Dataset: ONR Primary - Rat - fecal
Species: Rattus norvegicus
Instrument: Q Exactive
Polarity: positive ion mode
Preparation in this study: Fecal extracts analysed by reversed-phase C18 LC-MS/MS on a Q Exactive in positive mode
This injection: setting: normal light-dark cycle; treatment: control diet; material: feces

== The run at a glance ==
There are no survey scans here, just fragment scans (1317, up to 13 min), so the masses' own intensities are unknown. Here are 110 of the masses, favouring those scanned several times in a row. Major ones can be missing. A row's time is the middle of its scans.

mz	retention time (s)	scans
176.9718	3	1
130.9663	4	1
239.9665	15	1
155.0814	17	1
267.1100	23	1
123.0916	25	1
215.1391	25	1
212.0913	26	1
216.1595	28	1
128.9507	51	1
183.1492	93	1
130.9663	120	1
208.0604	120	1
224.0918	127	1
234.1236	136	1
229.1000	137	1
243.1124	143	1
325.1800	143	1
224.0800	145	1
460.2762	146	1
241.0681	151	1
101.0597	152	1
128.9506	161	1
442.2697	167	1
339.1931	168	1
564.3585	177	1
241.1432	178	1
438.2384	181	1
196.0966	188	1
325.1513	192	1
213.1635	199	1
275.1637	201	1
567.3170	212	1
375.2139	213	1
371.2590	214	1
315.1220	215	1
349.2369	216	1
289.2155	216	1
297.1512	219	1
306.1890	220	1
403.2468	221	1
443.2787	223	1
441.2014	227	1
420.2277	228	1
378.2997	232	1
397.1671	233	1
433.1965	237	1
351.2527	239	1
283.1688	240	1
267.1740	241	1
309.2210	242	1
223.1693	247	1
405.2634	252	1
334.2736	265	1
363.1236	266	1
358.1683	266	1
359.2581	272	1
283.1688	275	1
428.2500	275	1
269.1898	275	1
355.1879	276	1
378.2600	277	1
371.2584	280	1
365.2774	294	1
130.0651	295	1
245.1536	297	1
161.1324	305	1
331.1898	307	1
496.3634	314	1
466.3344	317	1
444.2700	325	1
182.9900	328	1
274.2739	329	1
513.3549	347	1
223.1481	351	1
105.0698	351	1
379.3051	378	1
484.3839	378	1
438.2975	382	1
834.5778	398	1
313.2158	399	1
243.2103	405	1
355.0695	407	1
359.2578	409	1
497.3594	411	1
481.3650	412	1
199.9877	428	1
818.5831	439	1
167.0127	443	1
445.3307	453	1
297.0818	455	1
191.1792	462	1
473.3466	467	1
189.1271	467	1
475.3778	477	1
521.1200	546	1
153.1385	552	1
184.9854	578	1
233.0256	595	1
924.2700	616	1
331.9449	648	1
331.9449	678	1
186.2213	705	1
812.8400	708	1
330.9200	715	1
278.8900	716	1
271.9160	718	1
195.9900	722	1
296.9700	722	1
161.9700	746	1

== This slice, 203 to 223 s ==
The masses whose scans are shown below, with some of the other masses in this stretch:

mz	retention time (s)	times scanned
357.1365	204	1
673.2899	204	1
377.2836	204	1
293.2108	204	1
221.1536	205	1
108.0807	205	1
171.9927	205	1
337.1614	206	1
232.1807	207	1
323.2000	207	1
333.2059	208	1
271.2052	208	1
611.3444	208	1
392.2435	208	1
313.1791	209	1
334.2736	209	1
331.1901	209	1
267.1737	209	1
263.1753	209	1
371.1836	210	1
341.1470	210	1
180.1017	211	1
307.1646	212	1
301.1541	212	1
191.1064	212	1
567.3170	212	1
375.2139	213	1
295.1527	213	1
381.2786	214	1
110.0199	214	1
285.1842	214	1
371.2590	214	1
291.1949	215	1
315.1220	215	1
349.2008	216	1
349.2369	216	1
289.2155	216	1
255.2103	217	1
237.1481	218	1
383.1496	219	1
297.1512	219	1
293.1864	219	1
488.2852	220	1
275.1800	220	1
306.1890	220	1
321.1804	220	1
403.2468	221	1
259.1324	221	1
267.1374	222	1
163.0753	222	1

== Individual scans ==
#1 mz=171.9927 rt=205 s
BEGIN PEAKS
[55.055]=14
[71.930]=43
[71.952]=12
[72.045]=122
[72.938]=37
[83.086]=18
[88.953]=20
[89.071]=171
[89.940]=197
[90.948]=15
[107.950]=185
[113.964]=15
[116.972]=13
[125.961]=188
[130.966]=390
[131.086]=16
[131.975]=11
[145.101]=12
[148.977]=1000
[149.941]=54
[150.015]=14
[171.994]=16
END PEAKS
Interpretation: Reads as inorganic or metal-containing ion. Estimated probability 0.80.

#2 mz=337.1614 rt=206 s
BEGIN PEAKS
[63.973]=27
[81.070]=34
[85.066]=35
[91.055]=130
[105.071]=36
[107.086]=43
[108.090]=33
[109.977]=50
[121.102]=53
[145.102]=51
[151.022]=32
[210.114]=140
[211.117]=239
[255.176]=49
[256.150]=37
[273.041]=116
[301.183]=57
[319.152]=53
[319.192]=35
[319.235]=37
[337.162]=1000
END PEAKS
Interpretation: Tentative composition C16H26NaO6+. The call may need more than this one scan.

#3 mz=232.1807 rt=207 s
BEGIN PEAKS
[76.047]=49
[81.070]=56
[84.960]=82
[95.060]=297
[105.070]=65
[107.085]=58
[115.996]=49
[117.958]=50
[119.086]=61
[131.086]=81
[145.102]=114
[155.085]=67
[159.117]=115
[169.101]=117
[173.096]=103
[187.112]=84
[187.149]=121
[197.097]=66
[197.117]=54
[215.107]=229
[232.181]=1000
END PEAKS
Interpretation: Tentative composition C14H22N3+. A better scan would help confirm this.

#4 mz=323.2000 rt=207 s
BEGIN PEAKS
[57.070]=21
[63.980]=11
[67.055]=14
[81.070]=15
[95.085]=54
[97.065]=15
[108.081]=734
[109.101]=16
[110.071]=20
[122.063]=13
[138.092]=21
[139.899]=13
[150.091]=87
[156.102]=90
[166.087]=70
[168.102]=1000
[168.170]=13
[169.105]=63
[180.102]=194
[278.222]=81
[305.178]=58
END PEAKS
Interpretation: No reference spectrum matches. No confident formula. Fragments with one fitting formula: 108.081 C7H10N+, 95.085 C7H11+.

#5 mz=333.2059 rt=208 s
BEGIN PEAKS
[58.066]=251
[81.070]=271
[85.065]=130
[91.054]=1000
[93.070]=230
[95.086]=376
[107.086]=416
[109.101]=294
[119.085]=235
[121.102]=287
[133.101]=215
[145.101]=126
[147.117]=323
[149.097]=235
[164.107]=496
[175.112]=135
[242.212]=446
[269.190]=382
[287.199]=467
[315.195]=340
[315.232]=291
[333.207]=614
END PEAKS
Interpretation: Fragments: 315.195 C20H27O3+, 269.190 C19H25O+, 147.117 C11H15+, 107.086 C8H11+, 95.086 C7H11+, 91.054 C7H7+. Likely formula C20H28O4 ([M+H]+, ion C20H29O4+). Estimated probability 0.89.
Structure candidates for C20H28O4 [M+H]+, most likely first:
  Marrubiin, CC1CC2OC(=O)C3(C)CCCC(C)(C23)C1(O)CCc1ccoc1 (31%)
  something else (69%)

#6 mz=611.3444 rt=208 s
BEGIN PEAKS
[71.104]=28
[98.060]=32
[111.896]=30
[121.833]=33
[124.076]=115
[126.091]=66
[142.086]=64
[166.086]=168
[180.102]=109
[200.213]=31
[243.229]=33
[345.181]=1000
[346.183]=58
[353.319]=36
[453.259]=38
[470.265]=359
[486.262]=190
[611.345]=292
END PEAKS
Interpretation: Likely formula C33H46N4O7 ([M+H]+, ion C33H47N4O7+). Estimated probability 0.87. Class: Tetrapyrroles and derivatives.
Structure candidates for C33H46N4O7 [M+H]+, most likely first:
  CCC1C(C=C2NC(Cc3[nH]c(CC4NC(=O)C(C(C)O)=C4C)c(C)c3CCC(=O)O)=C(CCC(=O)O)C2C)NC(=O)C1C (9%)
  CCC1C(CC2=NC(Cc3[nH]c(CC4NC(=O)C(CCO)=C4C)c(C)c3CCC(=O)O)C(CCC(=O)O)=C2C)NC(=O)C1C (in silico) (7%)
  CCC1=C(C)C(Cc2[nH]c(Cc3[nH]c(CC4NC(=O)C(C)C4CCO)c(C)c3CCC(=O)O)c(CCC(=O)O)c2C)NC1=O (in silico) (4%)
  something else (80%)

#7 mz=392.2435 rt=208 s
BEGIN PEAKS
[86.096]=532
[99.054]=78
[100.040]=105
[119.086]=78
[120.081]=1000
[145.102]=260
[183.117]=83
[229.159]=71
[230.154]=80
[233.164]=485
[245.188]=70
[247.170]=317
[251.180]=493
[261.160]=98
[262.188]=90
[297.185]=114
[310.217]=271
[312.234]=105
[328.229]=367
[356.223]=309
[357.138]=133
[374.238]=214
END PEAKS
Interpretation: Likely formula C22H33NO5 ([M+H]+, ion C22H34NO5+). A better scan would help confirm this. Estimated probability 0.81.

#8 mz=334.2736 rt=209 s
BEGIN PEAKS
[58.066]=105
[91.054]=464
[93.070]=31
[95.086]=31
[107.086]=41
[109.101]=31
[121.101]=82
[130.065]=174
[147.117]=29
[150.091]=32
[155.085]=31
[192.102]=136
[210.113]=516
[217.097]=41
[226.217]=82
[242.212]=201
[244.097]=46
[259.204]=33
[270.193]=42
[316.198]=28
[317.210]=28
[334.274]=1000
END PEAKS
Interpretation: Likely formula C21H36NO2 ([M]+, ion C21H36NO2+). Estimated probability 0.92.
Structure candidates for C21H36NO2 [M]+, most likely first:
  C[N+](C)(CCCCCCCCCCCC(=O)O)Cc1ccccc1 (in silico) (22%)
  something else (78%)

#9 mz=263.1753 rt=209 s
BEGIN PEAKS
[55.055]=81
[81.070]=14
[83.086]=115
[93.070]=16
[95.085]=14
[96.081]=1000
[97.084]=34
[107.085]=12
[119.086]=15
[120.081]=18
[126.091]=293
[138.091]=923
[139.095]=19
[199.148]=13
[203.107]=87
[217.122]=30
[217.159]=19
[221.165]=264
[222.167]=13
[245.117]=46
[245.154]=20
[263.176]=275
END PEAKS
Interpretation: Assigned ions: 138.091 C8H12NO+, 96.081 C6H10N+. Tentative composition C15H23N2O2+. Estimated probability 0.58.

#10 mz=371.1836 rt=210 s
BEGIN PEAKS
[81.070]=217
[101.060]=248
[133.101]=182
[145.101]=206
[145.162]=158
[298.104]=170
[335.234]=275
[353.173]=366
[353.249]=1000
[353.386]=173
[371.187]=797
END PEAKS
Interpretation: Tentative composition C20H28NaO5+. A better scan would help confirm this.

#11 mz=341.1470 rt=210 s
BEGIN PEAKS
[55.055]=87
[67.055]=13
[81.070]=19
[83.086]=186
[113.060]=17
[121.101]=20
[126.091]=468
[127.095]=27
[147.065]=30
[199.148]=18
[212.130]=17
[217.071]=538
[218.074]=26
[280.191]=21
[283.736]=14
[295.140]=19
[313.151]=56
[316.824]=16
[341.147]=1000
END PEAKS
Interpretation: Tentative composition C17H22N2NaO4+. A better scan would help confirm this. Estimated probability 0.76.

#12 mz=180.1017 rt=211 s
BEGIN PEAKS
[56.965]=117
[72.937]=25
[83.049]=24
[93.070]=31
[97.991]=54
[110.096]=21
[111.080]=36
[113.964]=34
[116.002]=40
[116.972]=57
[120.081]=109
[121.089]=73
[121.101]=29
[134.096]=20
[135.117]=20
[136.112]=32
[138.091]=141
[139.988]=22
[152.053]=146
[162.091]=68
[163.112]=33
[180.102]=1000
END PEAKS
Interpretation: Tentative composition C10H14NO2+. Estimated probability 0.59.

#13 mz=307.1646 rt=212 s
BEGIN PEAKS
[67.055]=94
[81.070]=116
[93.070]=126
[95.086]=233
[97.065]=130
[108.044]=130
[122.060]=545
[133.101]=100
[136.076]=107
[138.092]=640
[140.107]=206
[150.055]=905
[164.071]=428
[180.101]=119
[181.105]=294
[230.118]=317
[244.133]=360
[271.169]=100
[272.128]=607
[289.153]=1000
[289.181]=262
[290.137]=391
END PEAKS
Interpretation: The ion is C16H23N2O4+. Estimated probability 0.98.

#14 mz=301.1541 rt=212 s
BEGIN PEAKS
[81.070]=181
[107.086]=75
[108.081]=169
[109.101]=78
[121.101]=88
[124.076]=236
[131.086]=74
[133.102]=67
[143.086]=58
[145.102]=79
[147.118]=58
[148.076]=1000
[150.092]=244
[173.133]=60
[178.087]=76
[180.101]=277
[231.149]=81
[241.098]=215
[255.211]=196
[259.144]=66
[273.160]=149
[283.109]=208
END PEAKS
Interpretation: Tentative composition C17H21N2O3+. Estimated probability 0.59.

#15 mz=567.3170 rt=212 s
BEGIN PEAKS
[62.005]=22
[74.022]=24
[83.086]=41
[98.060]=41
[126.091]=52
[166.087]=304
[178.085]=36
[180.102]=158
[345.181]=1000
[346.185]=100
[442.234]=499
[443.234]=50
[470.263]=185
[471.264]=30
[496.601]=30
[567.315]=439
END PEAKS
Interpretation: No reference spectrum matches. Ranked ion formulas (unconfirmed): C31H43N4O6+ 0.09. Fragments with one fitting formula: 166.087 C9H12NO2+, 126.091 C7H12NO+.

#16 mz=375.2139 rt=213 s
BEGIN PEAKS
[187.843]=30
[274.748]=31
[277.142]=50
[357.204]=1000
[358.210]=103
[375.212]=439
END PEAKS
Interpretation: [M+Na]+ of C20H32O5; a weak lead is Prostaglandin E2, CCCCCC(O)C=CC1C(O)CC(=O)C1CC=CCCCC(=O)O or something close to it. Estimated probability 0.52.
Structure candidates for C20H32O5 [M+Na]+, most likely first:
  Prostaglandin E2, CCCCCC(O)C=CC1C(O)CC(=O)C1CC=CCCCC(=O)O (47%)
  PGI2, CCCCCC(O)C=CC1C(O)CC2OC(=CCCCC(=O)O)CC21 (23%)
  PGD2 (LMFA03010004), CCCCCC(O)C=CC1C(=O)CC(O)C1CC=CCCCC(=O)O (12%)
  something else (18%)

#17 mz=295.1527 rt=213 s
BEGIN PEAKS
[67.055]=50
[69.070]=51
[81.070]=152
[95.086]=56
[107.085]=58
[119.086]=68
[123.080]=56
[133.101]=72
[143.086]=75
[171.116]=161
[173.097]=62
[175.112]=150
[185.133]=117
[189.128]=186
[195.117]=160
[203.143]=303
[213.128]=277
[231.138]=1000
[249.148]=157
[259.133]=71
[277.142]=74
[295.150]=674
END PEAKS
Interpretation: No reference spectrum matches. Ranked ion formulas (unconfirmed): C16H23O5+ 0.88. The first would be C16H22O5 as [M+H]+. Neutral losses: CH2O2 to 249.148, CH2O2 + H2O to 231.138. Fragments with one fitting formula: 171.116 C13H15+, 143.086 C11H11+, 133.101 C10H13+, 119.086 C9H11+, 81.070 C6H9+.

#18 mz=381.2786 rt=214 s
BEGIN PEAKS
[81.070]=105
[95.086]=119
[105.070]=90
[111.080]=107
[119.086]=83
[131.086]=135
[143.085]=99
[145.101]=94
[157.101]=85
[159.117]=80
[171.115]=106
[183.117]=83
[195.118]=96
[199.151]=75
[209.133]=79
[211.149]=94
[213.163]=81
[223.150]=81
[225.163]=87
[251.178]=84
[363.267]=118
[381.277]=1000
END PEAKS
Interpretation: Tentative composition C26H37O2+. Estimated probability 0.86.
Structure candidates, most likely first:
  C=C1C(=CC=C2CCCC3(C)C2CCC3C(C)C=CC=CCO)CC(O)CC1O as [M+H-H2O]+ (24%)
  CC=C1C(=O)C2C(CCC3(C)C(C(C)CCC(=O)O)CCC23)C2(C)CCC(O)CC12 as [M+H-2H2O]+ (9%)
  C=CC(=O)CCC(C)C1CCC2C(=CC=C3CC(O)CC(O)C3=C)CCCC21C as [M+H-H2O]+ (7%)
  something else (60%)

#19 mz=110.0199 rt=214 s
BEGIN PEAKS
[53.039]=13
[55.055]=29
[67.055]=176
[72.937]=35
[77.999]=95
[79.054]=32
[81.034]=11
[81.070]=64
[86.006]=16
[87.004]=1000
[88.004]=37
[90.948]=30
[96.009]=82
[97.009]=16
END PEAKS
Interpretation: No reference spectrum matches. No confident formula.

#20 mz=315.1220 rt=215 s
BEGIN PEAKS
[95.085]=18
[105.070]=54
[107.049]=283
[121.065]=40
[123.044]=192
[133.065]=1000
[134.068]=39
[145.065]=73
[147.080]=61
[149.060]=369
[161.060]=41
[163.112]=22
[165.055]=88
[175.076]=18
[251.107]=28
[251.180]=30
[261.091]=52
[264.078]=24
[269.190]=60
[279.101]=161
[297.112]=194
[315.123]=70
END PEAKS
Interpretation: Likely formula C18H18O5 ([M+H]+, ion C18H19O5+). Estimated probability 0.98. Class: Furanoid lignans.
Structure candidates for C18H18O5 [M+H]+, most likely first:
  5-Hydroxyenterolactone, O=C1OCC(Cc2cccc(O)c2)C1Cc1cc(O)cc(O)c1 (26%)
  4'-Hydroxyenterolactone, O=C1OCC(Cc2ccc(O)c(O)c2)C1Cc1cccc(O)c1 (10%)
  4-Hydroxyenterolactone, O=C1OCC(Cc2cccc(O)c2)C1Cc1ccc(O)c(O)c1 (8%)
  6'-Hydroxyenterolactone, O=C1OCC(Cc2cc(O)ccc2O)C1Cc1cccc(O)c1 (4%)
  6-Hydroxyenterolactone, O=C1OCC(Cc2cccc(O)c2)C1Cc1cc(O)ccc1O (4%)
  something else (48%)

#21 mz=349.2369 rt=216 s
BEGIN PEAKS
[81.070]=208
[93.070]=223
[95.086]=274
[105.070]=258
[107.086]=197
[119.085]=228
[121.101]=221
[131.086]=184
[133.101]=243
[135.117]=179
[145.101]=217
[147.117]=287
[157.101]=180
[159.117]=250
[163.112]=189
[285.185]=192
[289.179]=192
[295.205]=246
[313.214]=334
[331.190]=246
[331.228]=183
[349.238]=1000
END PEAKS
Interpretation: The ion is C21H33O4+. Estimated probability 1.00.

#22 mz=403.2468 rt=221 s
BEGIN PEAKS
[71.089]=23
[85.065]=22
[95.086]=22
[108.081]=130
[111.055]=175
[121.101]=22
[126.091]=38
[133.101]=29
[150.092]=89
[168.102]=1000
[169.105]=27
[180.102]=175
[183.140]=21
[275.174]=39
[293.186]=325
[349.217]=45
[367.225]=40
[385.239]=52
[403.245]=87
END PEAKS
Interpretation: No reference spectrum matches. Ranked ion formulas (unconfirmed): C17H35N6O3S+ 0.14. Fragments with one fitting formula: 150.092 C9H12NO+, 111.055 C5H7N2O+, 108.081 C7H10N+.

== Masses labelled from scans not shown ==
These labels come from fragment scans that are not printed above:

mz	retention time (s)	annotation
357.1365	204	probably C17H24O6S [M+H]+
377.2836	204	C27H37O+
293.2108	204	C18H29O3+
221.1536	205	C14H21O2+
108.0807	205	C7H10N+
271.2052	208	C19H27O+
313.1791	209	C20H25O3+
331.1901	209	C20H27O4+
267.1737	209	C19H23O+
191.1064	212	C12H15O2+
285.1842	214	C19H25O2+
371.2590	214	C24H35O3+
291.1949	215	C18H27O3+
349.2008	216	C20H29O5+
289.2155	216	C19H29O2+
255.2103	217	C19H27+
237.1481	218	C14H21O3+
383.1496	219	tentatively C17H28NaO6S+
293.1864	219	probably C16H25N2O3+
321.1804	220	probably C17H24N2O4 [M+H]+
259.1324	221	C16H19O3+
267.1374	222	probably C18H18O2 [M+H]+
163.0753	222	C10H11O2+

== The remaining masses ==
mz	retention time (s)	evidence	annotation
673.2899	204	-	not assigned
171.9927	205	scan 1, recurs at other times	probably an inorganic or metal-containing ion (perhaps background, or a peak's tail)
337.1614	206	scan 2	tentatively C16H26NaO6+
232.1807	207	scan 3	tentatively C14H22N3+
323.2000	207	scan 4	not assigned
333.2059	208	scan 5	probably C20H28O4 [M+H]+
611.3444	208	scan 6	probably C33H46N4O7 [M+H]+
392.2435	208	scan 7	probably C22H33NO5 [M+H]+
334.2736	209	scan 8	probably C21H36NO2 [M]+
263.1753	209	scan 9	tentatively C15H23N2O2+
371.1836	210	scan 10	tentatively C20H28NaO5+
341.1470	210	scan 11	tentatively C17H22N2NaO4+
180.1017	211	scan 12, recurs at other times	tentatively C10H14NO2+ (perhaps background, or a peak's tail)
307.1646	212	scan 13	C16H23N2O4+
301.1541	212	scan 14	tentatively C17H21N2O3+
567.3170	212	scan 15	not assigned
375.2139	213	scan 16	tentatively Prostaglandin E2 or an isomer, C20H32O5 [M+Na]+
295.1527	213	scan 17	not assigned
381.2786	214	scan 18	tentatively C26H37O2+
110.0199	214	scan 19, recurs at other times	not assigned (perhaps background, or a peak's tail)
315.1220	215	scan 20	probably C18H18O5 [M+H]+
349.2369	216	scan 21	C21H33O4+
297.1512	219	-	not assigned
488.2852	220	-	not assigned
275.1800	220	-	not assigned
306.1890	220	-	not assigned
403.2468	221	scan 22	not assigned